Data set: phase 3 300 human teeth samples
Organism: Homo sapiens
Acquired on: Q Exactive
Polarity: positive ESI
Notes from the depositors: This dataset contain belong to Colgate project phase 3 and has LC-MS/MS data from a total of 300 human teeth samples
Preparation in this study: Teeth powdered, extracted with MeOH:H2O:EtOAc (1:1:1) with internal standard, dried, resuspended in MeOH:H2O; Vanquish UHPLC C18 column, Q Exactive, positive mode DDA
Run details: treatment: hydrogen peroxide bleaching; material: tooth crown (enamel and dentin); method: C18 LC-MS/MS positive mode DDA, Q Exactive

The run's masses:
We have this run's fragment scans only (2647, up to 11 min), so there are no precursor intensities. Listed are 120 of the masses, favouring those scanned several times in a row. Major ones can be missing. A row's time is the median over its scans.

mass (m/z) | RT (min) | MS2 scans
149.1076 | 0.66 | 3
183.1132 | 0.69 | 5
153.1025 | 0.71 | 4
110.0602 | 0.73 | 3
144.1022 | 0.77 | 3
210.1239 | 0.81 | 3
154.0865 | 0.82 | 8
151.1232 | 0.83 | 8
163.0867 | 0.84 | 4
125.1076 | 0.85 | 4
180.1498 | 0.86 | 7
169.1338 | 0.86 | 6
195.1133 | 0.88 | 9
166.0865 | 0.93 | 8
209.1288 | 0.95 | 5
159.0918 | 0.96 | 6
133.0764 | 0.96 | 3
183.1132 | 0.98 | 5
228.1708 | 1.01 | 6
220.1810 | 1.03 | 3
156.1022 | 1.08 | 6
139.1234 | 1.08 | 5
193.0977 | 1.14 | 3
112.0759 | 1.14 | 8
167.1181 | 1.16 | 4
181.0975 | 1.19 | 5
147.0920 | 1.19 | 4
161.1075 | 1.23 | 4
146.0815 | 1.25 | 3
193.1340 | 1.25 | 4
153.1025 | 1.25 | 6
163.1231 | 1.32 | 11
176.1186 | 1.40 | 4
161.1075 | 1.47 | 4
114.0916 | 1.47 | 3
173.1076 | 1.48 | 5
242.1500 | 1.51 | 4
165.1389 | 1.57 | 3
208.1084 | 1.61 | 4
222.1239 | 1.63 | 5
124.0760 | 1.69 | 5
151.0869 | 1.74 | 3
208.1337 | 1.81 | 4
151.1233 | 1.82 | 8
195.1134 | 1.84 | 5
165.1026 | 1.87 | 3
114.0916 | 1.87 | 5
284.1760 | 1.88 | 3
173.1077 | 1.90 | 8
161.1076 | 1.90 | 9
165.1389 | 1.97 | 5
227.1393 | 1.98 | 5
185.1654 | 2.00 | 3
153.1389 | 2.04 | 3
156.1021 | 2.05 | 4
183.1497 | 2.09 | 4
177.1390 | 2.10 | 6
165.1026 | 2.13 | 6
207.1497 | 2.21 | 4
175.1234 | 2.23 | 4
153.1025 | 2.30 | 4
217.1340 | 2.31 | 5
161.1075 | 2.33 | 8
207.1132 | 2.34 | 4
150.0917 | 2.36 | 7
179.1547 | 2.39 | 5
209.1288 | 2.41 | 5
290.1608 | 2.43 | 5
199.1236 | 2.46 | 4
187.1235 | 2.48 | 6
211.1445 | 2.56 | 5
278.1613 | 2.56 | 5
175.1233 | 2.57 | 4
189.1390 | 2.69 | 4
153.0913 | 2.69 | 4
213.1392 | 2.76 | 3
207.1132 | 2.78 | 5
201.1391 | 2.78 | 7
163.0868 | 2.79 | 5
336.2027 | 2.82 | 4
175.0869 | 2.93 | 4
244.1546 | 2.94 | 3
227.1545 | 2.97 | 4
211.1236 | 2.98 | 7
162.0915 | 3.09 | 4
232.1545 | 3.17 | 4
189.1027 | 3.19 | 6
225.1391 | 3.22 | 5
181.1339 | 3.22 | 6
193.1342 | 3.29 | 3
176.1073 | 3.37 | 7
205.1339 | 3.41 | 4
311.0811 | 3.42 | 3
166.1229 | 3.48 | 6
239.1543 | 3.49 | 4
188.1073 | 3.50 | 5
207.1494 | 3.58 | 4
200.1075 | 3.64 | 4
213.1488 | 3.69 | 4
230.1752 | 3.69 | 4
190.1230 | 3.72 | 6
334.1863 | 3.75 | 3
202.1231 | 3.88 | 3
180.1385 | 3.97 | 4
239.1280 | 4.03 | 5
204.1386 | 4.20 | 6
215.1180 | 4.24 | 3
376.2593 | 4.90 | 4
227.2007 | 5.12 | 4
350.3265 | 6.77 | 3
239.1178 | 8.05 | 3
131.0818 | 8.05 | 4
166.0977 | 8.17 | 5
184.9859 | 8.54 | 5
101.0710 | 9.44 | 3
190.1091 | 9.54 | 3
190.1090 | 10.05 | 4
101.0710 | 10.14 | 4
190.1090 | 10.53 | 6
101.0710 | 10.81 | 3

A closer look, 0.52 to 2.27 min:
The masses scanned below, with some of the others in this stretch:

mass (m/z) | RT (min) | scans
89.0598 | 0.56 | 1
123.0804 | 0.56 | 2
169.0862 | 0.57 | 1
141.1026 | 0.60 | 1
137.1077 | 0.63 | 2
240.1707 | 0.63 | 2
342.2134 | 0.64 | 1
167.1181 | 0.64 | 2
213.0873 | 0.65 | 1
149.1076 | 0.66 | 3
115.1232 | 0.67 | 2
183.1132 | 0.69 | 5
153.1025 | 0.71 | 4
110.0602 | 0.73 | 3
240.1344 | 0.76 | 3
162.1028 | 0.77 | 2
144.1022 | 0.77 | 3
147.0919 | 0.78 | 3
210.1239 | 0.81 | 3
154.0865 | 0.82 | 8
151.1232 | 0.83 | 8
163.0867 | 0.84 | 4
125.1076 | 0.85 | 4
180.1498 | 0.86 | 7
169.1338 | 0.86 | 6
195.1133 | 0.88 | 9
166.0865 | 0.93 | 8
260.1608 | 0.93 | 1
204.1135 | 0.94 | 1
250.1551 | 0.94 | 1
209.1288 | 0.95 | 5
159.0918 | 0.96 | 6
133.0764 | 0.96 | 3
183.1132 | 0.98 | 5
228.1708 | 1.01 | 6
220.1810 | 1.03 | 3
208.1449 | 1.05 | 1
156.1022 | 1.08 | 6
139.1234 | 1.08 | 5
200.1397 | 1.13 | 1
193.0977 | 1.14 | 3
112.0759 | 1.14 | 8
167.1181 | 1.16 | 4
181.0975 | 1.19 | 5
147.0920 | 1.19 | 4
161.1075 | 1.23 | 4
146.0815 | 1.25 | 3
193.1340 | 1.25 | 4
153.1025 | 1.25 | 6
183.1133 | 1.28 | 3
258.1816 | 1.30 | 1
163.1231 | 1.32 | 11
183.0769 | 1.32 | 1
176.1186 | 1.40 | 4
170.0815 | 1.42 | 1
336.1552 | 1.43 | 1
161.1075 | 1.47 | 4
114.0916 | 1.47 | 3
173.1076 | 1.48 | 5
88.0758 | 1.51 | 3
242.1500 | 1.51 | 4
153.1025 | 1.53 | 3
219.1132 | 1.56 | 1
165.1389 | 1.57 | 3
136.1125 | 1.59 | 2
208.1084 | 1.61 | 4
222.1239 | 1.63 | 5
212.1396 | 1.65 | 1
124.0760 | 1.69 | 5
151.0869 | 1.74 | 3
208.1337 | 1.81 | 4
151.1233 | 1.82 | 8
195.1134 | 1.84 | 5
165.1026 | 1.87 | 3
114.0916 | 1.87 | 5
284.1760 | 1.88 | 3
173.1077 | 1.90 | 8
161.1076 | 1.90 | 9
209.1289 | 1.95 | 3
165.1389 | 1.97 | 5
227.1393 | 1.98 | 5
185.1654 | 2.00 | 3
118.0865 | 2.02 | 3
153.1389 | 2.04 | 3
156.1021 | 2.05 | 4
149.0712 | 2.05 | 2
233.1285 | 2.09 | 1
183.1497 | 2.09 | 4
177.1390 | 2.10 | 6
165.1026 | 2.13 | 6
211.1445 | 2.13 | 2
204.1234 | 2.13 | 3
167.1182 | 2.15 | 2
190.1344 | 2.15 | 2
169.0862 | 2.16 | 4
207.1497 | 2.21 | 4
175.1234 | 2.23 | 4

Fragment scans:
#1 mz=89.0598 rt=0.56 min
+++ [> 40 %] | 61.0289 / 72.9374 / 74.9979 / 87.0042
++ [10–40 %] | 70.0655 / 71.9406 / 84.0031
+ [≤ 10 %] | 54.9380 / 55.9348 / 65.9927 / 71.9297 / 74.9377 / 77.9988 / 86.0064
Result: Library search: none. No confident formula. Losses from the precursor: C2H4 to 61.0289. Fragments with one fitting formula: 61.0289 C2H5O2+.

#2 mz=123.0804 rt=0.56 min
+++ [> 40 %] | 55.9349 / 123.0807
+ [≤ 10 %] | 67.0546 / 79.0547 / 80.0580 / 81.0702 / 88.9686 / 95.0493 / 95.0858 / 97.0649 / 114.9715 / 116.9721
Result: Ion formula C8H11O+; adduct and structure open. A better scan would help confirm this.

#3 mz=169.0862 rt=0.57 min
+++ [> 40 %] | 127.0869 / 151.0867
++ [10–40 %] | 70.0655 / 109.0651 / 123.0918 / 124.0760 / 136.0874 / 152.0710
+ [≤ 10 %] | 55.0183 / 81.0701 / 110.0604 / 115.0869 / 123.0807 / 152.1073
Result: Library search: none. No confident formula. Losses from the precursor: C2H4O2 to 109.0651. Fragments with one fitting formula: 136.0874 C7H10N3+, 127.0869 C6H11N2O+, 124.0760 C7H10NO+, 123.0918 C7H11N2+, 123.0807 C8H11O+, 115.0869 C5H11N2O+, 110.0604 C6H8NO+, 109.0651 C7H9O+, 81.0701 C6H9+, 55.0183 C3H3O+.

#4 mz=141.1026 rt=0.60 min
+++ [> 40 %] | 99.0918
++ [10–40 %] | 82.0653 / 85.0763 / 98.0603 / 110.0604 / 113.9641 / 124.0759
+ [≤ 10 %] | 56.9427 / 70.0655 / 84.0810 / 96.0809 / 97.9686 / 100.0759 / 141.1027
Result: Ion formula C7H13N2O+; adduct and structure open. Confidence 0.99.
Annotated peaks:
  141.1027: C7H13N2O+ (precursor)
  124.0759: C7H10NO+
  110.0604: C6H8NO+
  100.0759: C5H10NO+
  99.0918: C5H11N2+
  98.0603: C5H8NO+
  85.0763: C4H9N2+
  84.0810: C5H10N+
  82.0653: C5H8N+
  70.0655: C4H8N+

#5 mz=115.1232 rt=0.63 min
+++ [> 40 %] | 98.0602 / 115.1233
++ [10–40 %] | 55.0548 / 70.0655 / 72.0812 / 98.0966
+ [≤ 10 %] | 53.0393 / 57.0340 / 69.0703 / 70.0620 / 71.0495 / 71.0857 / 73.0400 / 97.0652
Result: Ion formula C6H15N2+; adduct and structure open. Confidence 1.00.
Annotated peaks:
  115.1233: C6H15N2+ (precursor)
  98.0966: C6H12N+
  72.0812: C4H10N+
  71.0857: C5H11+
  70.0655: C4H8N+
  69.0703: C5H9+
  55.0548: C4H7+
  53.0393: C4H5+

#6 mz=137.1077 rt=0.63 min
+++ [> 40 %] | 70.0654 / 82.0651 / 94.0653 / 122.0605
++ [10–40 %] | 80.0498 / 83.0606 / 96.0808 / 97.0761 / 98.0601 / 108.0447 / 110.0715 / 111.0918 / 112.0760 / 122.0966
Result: Best ion formula, uncertain: C8H13N2+. Confidence 0.78.
Annotated peaks:
  111.0918: C6H11N2+
  97.0761: C5H9N2+
  96.0808: C6H10N+
  94.0653: C6H8N+
  83.0606: C4H7N2+
  82.0651: C5H8N+
  80.0498: C5H6N+
  70.0654: C4H8N+

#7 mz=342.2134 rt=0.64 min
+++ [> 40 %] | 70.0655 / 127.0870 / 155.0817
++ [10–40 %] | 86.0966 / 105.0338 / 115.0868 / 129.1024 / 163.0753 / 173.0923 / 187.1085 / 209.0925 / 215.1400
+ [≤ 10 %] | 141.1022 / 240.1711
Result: Likely formula C15H27N5O4 ([M+H]+, ion C15H28N5O4+). Confidence 0.88.
Annotated peaks:
  240.1711: C12H22N3O2+
  215.1400: C10H19N2O3+
  209.0925: C10H13N2O3+
  187.1085: C8H15N2O3+
  173.0923: C7H13N2O3+
  163.0753: C10H11O2+
  155.0817: C7H11N2O2+
  141.1022: C7H13N2O+
  129.1024: C6H13N2O+
  127.0870: C6H11N2O+
  115.0868: C5H11N2O+
  105.0338: C7H5O+
  86.0966: C5H12N+
  70.0655: C4H8N+

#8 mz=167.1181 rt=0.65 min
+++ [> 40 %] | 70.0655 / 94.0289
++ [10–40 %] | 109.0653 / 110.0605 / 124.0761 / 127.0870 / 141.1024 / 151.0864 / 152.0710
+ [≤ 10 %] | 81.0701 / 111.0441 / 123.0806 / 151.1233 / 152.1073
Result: Likely formula C9H14N2O ([M+H]+, ion C9H15N2O+). Confidence 0.90.
Annotated peaks:
  151.0864: C8H11N2O+
  141.1024: C7H13N2O+
  127.0870: C6H11N2O+
  124.0761: C7H10NO+
  123.0806: C8H11O+
  110.0605: C6H8NO+
  109.0653: C7H9O+
  94.0289: C5H4NO+
  81.0701: C6H9+
  70.0655: C4H8N+

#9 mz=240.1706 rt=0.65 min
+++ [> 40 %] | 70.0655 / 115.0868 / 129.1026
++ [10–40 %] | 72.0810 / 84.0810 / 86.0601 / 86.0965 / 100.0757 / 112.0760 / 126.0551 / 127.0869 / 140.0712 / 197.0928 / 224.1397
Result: Best ion formula, uncertain: C12H22N3O2+. Confidence 0.51.
Annotated peaks:
  224.1397: C11H18N3O2+
  140.0712: C7H10NO2+
  129.1026: C6H13N2O+
  127.0869: C6H11N2O+
  126.0551: C6H8NO2+
  115.0868: C5H11N2O+
  112.0760: C6H10NO+
  100.0757: C5H10NO+
  86.0965: C5H12N+
  86.0601: C4H8NO+
  84.0810: C5H10N+
  72.0810: C4H10N+
  70.0655: C4H8N+

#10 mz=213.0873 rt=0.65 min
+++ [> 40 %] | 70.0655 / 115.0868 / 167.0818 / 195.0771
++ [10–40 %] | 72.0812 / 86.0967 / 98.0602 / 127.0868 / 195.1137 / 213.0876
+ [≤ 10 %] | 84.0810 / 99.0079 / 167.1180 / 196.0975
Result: [M+H]+ of C9H12N2O4; a weak lead is 4-oxo-4-[(2-oxopiperidin-3-yl)amino]but-2-enoic acid, O=C(O)C=CC(=O)NC1CCCNC1=O or something close to it. Confidence 0.51.
Chance of each structure for C9H12N2O4 [M+H]+:
  0.20 4-oxo-4-[(2-oxopiperidin-3-yl)amino]but-2-enoic acid, O=C(O)C=CC(=O)NC1CCCNC1=O
  0.80 something else
Annotated peaks:
  213.0876: C9H13N2O4+ (precursor)
  195.0771: C9H11N2O3+
  167.0818: C8H11N2O2+
  127.0868: C6H11N2O+
  115.0868: C5H11N2O+
  99.0079: C4H3O3+
  98.0602: C5H8NO+
  84.0810: C5H10N+
  72.0812: C4H10N+
  70.0655: C4H8N+

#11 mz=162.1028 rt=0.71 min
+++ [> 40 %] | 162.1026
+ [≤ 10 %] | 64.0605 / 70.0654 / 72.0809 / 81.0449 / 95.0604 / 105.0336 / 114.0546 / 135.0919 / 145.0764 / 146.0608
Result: Ion formula C9H12N3+; adduct and structure open. Confidence 0.99.
Annotated peaks:
  162.1026: C9H12N3+ (precursor)
  145.0764: C9H9N2+
  135.0919: C8H11N2+
  95.0604: C5H7N2+
  81.0449: C4H5N2+
  70.0654: C4H8N+

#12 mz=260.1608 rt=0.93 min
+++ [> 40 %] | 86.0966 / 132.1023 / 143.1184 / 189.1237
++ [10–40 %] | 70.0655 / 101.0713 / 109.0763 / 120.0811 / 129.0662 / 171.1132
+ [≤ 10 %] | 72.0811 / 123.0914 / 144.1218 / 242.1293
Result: Likely formula C11H21N3O4 ([M+H]+, ion C11H22N3O4+). Confidence 0.97.
Chance of each structure for C11H21N3O4 [M+H]+:
  0.45 Ala-Gly-Leu, CC(C)CC(NC(=O)CNC(=O)C(C)N)C(=O)O
  0.07 Ala-Gly-Ile, CCC(C)C(NC(=O)CNC(=O)C(C)N)C(=O)O
  0.48 something else
Annotated peaks:
  189.1237: C8H17N2O3+
  171.1132: C8H15N2O2+
  143.1184: C7H15N2O+
  132.1023: C6H14NO2+
  129.0662: C5H9N2O2+
  123.0914: C7H11N2+
  120.0811: C8H10N+
  109.0763: C6H9N2+
  101.0713: C4H9N2O+
  86.0966: C5H12N+
  72.0811: C4H10N+
  70.0655: C4H8N+

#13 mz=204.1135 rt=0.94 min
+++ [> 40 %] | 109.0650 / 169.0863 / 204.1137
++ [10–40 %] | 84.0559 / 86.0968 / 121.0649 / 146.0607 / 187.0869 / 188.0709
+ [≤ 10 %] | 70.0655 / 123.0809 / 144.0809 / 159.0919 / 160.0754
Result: Ion formula C11H14N3O+; adduct and structure open. This ion alone may not settle the call. Confidence 0.97.
Annotated peaks:
  204.1137: C11H14N3O+ (precursor)
  187.0869: C11H11N2O+
  160.0754: C10H10NO+
  159.0919: C10H11N2+
  146.0607: C9H8NO+
  144.0809: C10H10N+
  123.0809: C8H11O+
  121.0649: C8H9O+
  109.0650: C7H9O+
  84.0559: C3H6N3+
  70.0655: C4H8N+

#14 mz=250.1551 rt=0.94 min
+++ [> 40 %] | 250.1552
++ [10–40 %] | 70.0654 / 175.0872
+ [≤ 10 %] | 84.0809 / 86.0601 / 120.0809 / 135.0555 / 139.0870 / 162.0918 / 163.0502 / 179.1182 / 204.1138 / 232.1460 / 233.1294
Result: Best ion formula, uncertain: C13H20N3O2+. Confidence 0.72.
Annotated peaks:
  250.1552: C13H20N3O2+ (precursor)
  233.1294: C13H17N2O2+
  204.1138: C11H14N3O+
  179.1182: C10H15N2O+
  175.0872: C10H11N2O+
  163.0502: C8H7N2O2+
  162.0918: C10H12NO+
  139.0870: C7H11N2O+
  135.0555: C7H7N2O+
  120.0809: C8H10N+
  86.0601: C4H8NO+
  84.0809: C5H10N+
  70.0654: C4H8N+

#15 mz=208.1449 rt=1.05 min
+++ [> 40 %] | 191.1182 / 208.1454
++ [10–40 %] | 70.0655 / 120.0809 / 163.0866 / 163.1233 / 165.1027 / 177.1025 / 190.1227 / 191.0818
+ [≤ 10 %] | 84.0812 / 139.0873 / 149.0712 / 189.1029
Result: Ion formula C11H18N3O+; adduct and structure open. Confidence 0.97.
Annotated peaks:
  208.1454: C11H18N3O+ (precursor)
  191.1182: C11H15N2O+
  177.1025: C10H13N2O+
  165.1027: C9H13N2O+
  163.1233: C10H15N2+
  163.0866: C9H11N2O+
  149.0712: C8H9N2O+
  139.0873: C7H11N2O+
  120.0809: C8H10N+
  84.0812: C5H10N+
  70.0655: C4H8N+

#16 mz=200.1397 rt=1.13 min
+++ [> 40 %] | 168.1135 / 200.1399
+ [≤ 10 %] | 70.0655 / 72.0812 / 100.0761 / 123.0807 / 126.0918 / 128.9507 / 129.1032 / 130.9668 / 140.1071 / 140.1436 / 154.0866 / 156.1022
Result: Best ion formula, uncertain: C9H18N3O2+. This ion alone may not settle the call. Confidence 0.68.
Annotated peaks:
  200.1399: C9H18N3O2+ (precursor)
  168.1135: C8H14N3O+
  156.1022: C8H14NO2+
  154.0866: C8H12NO2+
  140.1071: C8H14NO+
  129.1032: C6H13N2O+
  126.0918: C7H12NO+
  123.0807: C8H11O+
  100.0761: C5H10NO+
  72.0812: C4H10N+
  70.0655: C4H8N+

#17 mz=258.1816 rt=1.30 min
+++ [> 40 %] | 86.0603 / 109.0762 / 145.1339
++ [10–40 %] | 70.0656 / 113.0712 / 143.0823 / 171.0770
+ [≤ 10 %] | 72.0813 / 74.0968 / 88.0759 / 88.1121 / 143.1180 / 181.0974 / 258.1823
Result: Likely formula C12H23N3O3 ([M+H]+, ion C12H24N3O3+). Confidence 0.91.
Chance of each structure for C12H23N3O3 [M+H]+:
  0.14 CC(C)CCNC(=O)CNC(=O)C1CC(O)CN1 (in silico)
  0.04 CCC(C)CNC(=O)CNC(=O)C1CC(O)CN1 (in silico)
  0.82 something else
Annotated peaks:
  258.1823: C12H24N3O3+ (precursor)
  181.0974: C9H13N2O2+
  171.0770: C7H11N2O3+
  145.1339: C7H17N2O+
  143.1180: C7H15N2O+
  143.0823: C6H11N2O2+
  113.0712: C5H9N2O+
  109.0762: C6H9N2+
  88.1121: C5H14N+
  88.0759: C4H10NO+
  86.0603: C4H8NO+
  74.0968: C4H12N+
  72.0813: C4H10N+
  70.0656: C4H8N+

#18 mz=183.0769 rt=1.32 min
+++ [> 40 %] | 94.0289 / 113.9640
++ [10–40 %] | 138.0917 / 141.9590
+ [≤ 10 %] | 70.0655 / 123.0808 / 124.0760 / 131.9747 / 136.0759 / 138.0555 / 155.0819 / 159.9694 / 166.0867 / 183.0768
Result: Likely formula C8H10N2O3 ([M+H]+, ion C8H11N2O3+). Confidence 0.93. Likely class: Carboxylic acids and derivatives.
Chance of each structure for C8H10N2O3 [M+H]+:
  0.14 2-(1H-pyrrole-2-carbonylamino)propanoic acid, CC(NC(=O)c1ccc[nH]1)C(=O)O
  0.86 something else
Annotated peaks:
  183.0768: C8H11N2O3+ (precursor)
  138.0555: C7H8NO2+
  124.0760: C7H10NO+
  94.0289: C5H4NO+
  70.0655: C4H8N+

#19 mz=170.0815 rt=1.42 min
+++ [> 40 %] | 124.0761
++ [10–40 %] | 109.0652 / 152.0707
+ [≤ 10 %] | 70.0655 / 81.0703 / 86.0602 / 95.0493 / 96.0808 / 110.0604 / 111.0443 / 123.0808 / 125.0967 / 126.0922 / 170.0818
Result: Ion formula C8H12NO3+; adduct and structure open. Confidence 1.00.
Annotated peaks:
  170.0818: C8H12NO3+ (precursor)
  152.0707: C8H10NO2+
  124.0761: C7H10NO+
  111.0443: C6H7O2+
  110.0604: C6H8NO+
  109.0652: C7H9O+
  96.0808: C6H10N+
  95.0493: C6H7O+
  86.0602: C4H8NO+
  81.0703: C6H9+
  70.0655: C4H8N+

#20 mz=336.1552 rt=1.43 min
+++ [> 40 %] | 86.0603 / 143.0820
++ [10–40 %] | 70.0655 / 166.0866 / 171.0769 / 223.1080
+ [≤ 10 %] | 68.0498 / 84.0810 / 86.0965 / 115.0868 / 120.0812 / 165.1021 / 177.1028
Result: Likely formula C16H21N3O5 ([M+H]+, ion C16H22N3O5+). Confidence 0.99.
Chance of each structure for C16H21N3O5 [M+H]+:
  0.22 O=C(CNC(=O)C1CC(O)CN1)NC(Cc1ccccc1)C(=O)O (in silico)
  0.78 something else
Annotated peaks:
  223.1080: C11H15N2O3+
  177.1028: C10H13N2O+
  171.0769: C7H11N2O3+
  166.0866: C9H12NO2+
  143.0820: C6H11N2O2+
  120.0812: C8H10N+
  115.0868: C5H11N2O+
  86.0965: C5H12N+
  86.0603: C4H8NO+
  70.0655: C4H8N+
  68.0498: C4H6N+

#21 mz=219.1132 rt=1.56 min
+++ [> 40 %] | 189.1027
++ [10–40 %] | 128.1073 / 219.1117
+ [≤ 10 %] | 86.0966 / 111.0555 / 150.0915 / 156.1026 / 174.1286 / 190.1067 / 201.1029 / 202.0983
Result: Likely formula C12H14N2O2 ([M+H]+, ion C12H15N2O2+). Confidence 0.78.
Annotated peaks:
  219.1117: C12H15N2O2+ (precursor)
  201.1029: C12H13N2O+
  189.1027: C11H13N2O+
  150.0915: C9H12NO+
  111.0555: C5H7N2O+

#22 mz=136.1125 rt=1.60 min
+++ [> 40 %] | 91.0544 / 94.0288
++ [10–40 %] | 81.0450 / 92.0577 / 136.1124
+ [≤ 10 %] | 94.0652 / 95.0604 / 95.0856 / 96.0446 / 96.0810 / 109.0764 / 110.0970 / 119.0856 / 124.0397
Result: Ion formula C9H14N+; adduct and structure open. Confidence 1.00.
Annotated peaks:
  136.1124: C9H14N+ (precursor)
  119.0856: C9H11+
  96.0810: C6H10N+
  94.0652: C6H8N+
  91.0544: C7H7+

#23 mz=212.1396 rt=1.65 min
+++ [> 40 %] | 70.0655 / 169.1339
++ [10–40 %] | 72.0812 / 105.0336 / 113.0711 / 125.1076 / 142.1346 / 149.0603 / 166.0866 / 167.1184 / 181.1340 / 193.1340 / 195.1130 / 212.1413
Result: Ion formula C10H18N3O2+; adduct and structure open. Confidence 1.00.
Annotated peaks:
  212.1413: C10H18N3O2+ (precursor)
  195.1130: C10H15N2O2+
  169.1339: C9H17N2O+
  167.1184: C9H15N2O+
  166.0866: C9H12NO2+
  142.1346: C7H16N3+
  125.1076: C7H13N2+
  113.0711: C5H9N2O+
  105.0336: C7H5O+
  72.0812: C4H10N+
  70.0655: C4H8N+

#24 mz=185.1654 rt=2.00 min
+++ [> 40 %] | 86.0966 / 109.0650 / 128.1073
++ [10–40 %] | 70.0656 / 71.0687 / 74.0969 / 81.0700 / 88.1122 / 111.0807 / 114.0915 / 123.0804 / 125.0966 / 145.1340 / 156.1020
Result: Best ion formula, uncertain: C10H21N2O+. Confidence 0.52.
Annotated peaks:
  145.1340: C7H17N2O+
  128.1073: C7H14NO+
  125.0966: C8H13O+
  114.0915: C6H12NO+
  111.0807: C7H11O+
  88.1122: C5H14N+
  86.0966: C5H12N+
  81.0700: C6H9+
  74.0969: C4H12N+
  70.0656: C4H8N+

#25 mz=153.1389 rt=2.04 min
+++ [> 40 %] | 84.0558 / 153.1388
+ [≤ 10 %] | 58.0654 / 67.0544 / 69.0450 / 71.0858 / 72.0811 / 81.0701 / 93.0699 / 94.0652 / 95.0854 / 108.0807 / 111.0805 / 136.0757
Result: Best ion formula, uncertain: C9H17N2+. A better scan would help confirm this.

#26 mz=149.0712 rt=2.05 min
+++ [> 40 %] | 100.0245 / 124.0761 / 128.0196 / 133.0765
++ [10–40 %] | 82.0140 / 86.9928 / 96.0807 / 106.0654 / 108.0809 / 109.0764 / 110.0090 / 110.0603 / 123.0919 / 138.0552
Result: Ion formula C8H9N2O+; adduct and structure open. A better scan would help confirm this. Some main peaks are unassigned, so the spectrum may be mixed.

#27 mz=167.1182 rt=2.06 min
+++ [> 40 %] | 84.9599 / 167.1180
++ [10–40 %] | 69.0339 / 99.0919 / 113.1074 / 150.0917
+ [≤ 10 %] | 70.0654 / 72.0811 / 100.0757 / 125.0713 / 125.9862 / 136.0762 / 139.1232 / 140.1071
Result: Best ion formula, uncertain: C9H15N2O+. A better scan would help confirm this.

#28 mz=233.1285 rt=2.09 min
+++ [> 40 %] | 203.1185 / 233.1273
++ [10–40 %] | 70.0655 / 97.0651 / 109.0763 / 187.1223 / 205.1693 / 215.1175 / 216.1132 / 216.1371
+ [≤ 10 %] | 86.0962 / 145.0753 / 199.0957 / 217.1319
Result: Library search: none. Tentative formulas, best first: C13H17N2O2+ 0.93. The first would be C13H16N2O2 as [M+H]+. Assuming C13H17N2O2+: fragment formulas: 215.1175 C13H15N2O+, 203.1185 C12H15N2O+, 109.0763 C6H9N2+, 97.0651 C6H9O+, 86.0962 C5H12N+, 70.0655 C4H8N+. Losses from the precursor: H2O to 215.1175, CH2O to 203.1185, CH2O2 to 187.1223.

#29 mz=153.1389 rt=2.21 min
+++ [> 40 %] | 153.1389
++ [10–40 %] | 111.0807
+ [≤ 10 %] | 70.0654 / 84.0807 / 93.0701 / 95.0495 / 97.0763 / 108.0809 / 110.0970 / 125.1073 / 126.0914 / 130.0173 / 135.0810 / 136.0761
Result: Best ion formula, uncertain: C9H17N2+. Confidence 0.88.
Annotated peaks:
  153.1389: C9H17N2+ (precursor)
  125.1073: C7H13N2+
  110.0970: C7H12N+
  108.0809: C7H10N+
  97.0763: C5H9N2+
  93.0701: C7H9+
  84.0807: C5H10N+
  70.0654: C4H8N+

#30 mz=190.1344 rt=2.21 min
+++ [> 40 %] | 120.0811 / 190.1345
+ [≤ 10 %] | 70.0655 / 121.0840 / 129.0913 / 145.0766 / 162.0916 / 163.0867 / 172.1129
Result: Ion formula C11H16N3+; adduct and structure open. A better scan would help confirm this. Confidence 0.92.
Annotated peaks:
  190.1345: C11H16N3+ (precursor)
  145.0766: C9H9N2+
  120.0811: C8H10N+
  70.0655: C4H8N+

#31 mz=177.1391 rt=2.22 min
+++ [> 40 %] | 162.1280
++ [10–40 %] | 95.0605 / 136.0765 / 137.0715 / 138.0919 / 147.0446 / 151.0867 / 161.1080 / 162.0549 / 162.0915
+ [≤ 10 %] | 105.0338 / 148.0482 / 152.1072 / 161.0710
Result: Best ion formula, uncertain: C11H17N2+.

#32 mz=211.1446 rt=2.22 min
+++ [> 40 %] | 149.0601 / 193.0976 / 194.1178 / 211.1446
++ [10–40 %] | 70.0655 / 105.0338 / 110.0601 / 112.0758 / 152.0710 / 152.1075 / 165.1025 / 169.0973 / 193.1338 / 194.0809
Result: Likely formula C11H18N2O2 ([M+H]+, ion C11H19N2O2+). Confidence 0.77.
Annotated peaks:
  211.1446: C11H19N2O2+ (precursor)
  194.1178: C11H16NO2+
  193.1338: C11H17N2O+
  169.0973: C8H13N2O2+
  165.1025: C9H13N2O+
  152.1075: C9H14NO+
  152.0710: C8H10NO2+
  112.0758: C6H10NO+
  110.0601: C6H8NO+
  105.0338: C7H5O+
  70.0655: C4H8N+

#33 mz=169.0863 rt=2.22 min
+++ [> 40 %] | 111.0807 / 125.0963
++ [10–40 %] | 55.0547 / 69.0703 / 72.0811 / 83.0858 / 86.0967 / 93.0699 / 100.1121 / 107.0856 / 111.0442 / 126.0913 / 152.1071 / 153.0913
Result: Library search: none. No confident formula. Losses from the precursor: CO2 to 125.0963, C3H2O3 to 83.0858. Fragments with one fitting formula: 125.0963 C8H13O+, 111.0807 C7H11O+, 111.0442 C6H7O2+, 107.0856 C8H11+, 93.0699 C7H9+, 83.0858 C6H11+, 69.0703 C5H9+, 55.0547 C4H7+.

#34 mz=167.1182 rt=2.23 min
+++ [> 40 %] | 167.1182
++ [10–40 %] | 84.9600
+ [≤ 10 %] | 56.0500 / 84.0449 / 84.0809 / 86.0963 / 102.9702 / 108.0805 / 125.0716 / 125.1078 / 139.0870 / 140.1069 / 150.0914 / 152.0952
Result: Likely formula C9H14N2O ([M+H]+, ion C9H15N2O+).

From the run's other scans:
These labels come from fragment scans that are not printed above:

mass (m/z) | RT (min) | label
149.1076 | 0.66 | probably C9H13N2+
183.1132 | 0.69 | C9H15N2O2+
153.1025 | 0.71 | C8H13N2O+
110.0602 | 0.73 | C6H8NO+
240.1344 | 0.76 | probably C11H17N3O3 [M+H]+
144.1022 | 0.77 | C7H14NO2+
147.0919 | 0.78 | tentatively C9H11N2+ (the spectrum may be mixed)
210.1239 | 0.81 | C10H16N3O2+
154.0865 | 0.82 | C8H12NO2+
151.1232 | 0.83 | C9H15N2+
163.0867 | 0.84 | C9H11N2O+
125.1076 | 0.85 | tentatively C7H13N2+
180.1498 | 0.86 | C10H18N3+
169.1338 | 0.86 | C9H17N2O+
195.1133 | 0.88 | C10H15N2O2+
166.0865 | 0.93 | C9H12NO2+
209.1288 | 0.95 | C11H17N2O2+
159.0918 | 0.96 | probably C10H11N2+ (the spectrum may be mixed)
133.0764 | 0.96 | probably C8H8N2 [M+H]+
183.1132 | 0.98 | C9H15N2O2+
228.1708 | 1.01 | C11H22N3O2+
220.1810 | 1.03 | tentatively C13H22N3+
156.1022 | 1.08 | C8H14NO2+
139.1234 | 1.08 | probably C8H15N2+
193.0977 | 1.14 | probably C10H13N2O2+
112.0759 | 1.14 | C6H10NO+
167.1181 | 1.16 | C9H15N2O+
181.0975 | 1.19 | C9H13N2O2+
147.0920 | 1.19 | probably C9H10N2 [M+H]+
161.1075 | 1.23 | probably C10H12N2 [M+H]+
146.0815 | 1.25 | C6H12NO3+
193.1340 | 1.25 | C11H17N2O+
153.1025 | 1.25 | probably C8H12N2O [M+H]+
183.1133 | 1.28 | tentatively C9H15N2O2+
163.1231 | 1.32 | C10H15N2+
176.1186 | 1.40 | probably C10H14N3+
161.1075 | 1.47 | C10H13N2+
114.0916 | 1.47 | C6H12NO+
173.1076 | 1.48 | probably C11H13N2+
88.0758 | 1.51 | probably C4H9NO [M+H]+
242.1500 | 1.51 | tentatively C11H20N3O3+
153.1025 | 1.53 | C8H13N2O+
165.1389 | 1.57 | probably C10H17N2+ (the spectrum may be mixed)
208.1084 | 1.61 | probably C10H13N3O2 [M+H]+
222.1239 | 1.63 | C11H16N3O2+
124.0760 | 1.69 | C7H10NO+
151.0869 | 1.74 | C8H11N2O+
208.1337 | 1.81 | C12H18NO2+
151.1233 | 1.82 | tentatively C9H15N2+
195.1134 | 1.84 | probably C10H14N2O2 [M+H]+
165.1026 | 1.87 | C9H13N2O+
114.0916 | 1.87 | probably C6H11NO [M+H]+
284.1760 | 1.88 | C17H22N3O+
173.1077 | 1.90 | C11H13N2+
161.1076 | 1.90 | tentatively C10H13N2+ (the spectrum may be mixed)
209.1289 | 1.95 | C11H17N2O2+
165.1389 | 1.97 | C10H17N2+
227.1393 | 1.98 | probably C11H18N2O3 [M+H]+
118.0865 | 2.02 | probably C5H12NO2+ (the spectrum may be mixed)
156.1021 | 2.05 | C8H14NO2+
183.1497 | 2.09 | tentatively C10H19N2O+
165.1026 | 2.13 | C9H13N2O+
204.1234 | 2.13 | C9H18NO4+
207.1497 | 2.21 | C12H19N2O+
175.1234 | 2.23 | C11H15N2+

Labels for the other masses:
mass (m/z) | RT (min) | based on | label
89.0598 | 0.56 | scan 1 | unknown
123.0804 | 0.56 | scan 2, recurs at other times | probably C8H11O+ (perhaps background, or a peak's tail)
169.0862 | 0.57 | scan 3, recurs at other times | unknown (perhaps background, or a peak's tail)
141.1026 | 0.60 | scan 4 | C7H13N2O+
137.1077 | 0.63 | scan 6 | tentatively C8H13N2+
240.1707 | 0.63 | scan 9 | tentatively C12H22N3O2+
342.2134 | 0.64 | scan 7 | probably C15H27N5O4 [M+H]+
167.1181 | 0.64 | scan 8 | probably C9H14N2O [M+H]+
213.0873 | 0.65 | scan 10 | tentatively 4-oxo-4-[(2-oxopiperidin-3-yl)amino]but-2-enoic acid or an isomer, C9H12N2O4 [M+H]+
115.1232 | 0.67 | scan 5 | C6H15N2+
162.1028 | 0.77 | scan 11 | C9H12N3+
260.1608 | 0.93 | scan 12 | probably C11H21N3O4 [M+H]+
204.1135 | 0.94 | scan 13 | probably C11H14N3O+
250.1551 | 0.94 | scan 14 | tentatively C13H20N3O2+
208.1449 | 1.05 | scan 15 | C11H18N3O+
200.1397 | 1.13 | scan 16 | tentatively C9H18N3O2+
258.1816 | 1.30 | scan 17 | probably C12H23N3O3 [M+H]+
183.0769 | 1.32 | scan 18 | probably C8H10N2O3 [M+H]+
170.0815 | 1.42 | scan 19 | C8H12NO3+
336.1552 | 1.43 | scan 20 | probably C16H21N3O5 [M+H]+
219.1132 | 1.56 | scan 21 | probably C12H14N2O2 [M+H]+
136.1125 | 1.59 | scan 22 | C9H14N+
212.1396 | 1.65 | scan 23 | C10H18N3O2+
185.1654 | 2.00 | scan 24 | tentatively C10H21N2O+
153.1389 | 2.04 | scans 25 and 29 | tentatively C9H17N2+
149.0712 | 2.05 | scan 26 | probably C8H9N2O+ (the spectrum may be mixed)
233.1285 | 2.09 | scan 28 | unknown
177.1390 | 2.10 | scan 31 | tentatively C11H17N2+
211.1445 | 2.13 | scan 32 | probably C11H18N2O2 [M+H]+
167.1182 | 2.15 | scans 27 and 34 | probably C9H14N2O [M+H]+
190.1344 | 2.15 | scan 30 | probably C11H16N3+
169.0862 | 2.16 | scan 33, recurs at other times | unknown (perhaps background, or a peak's tail)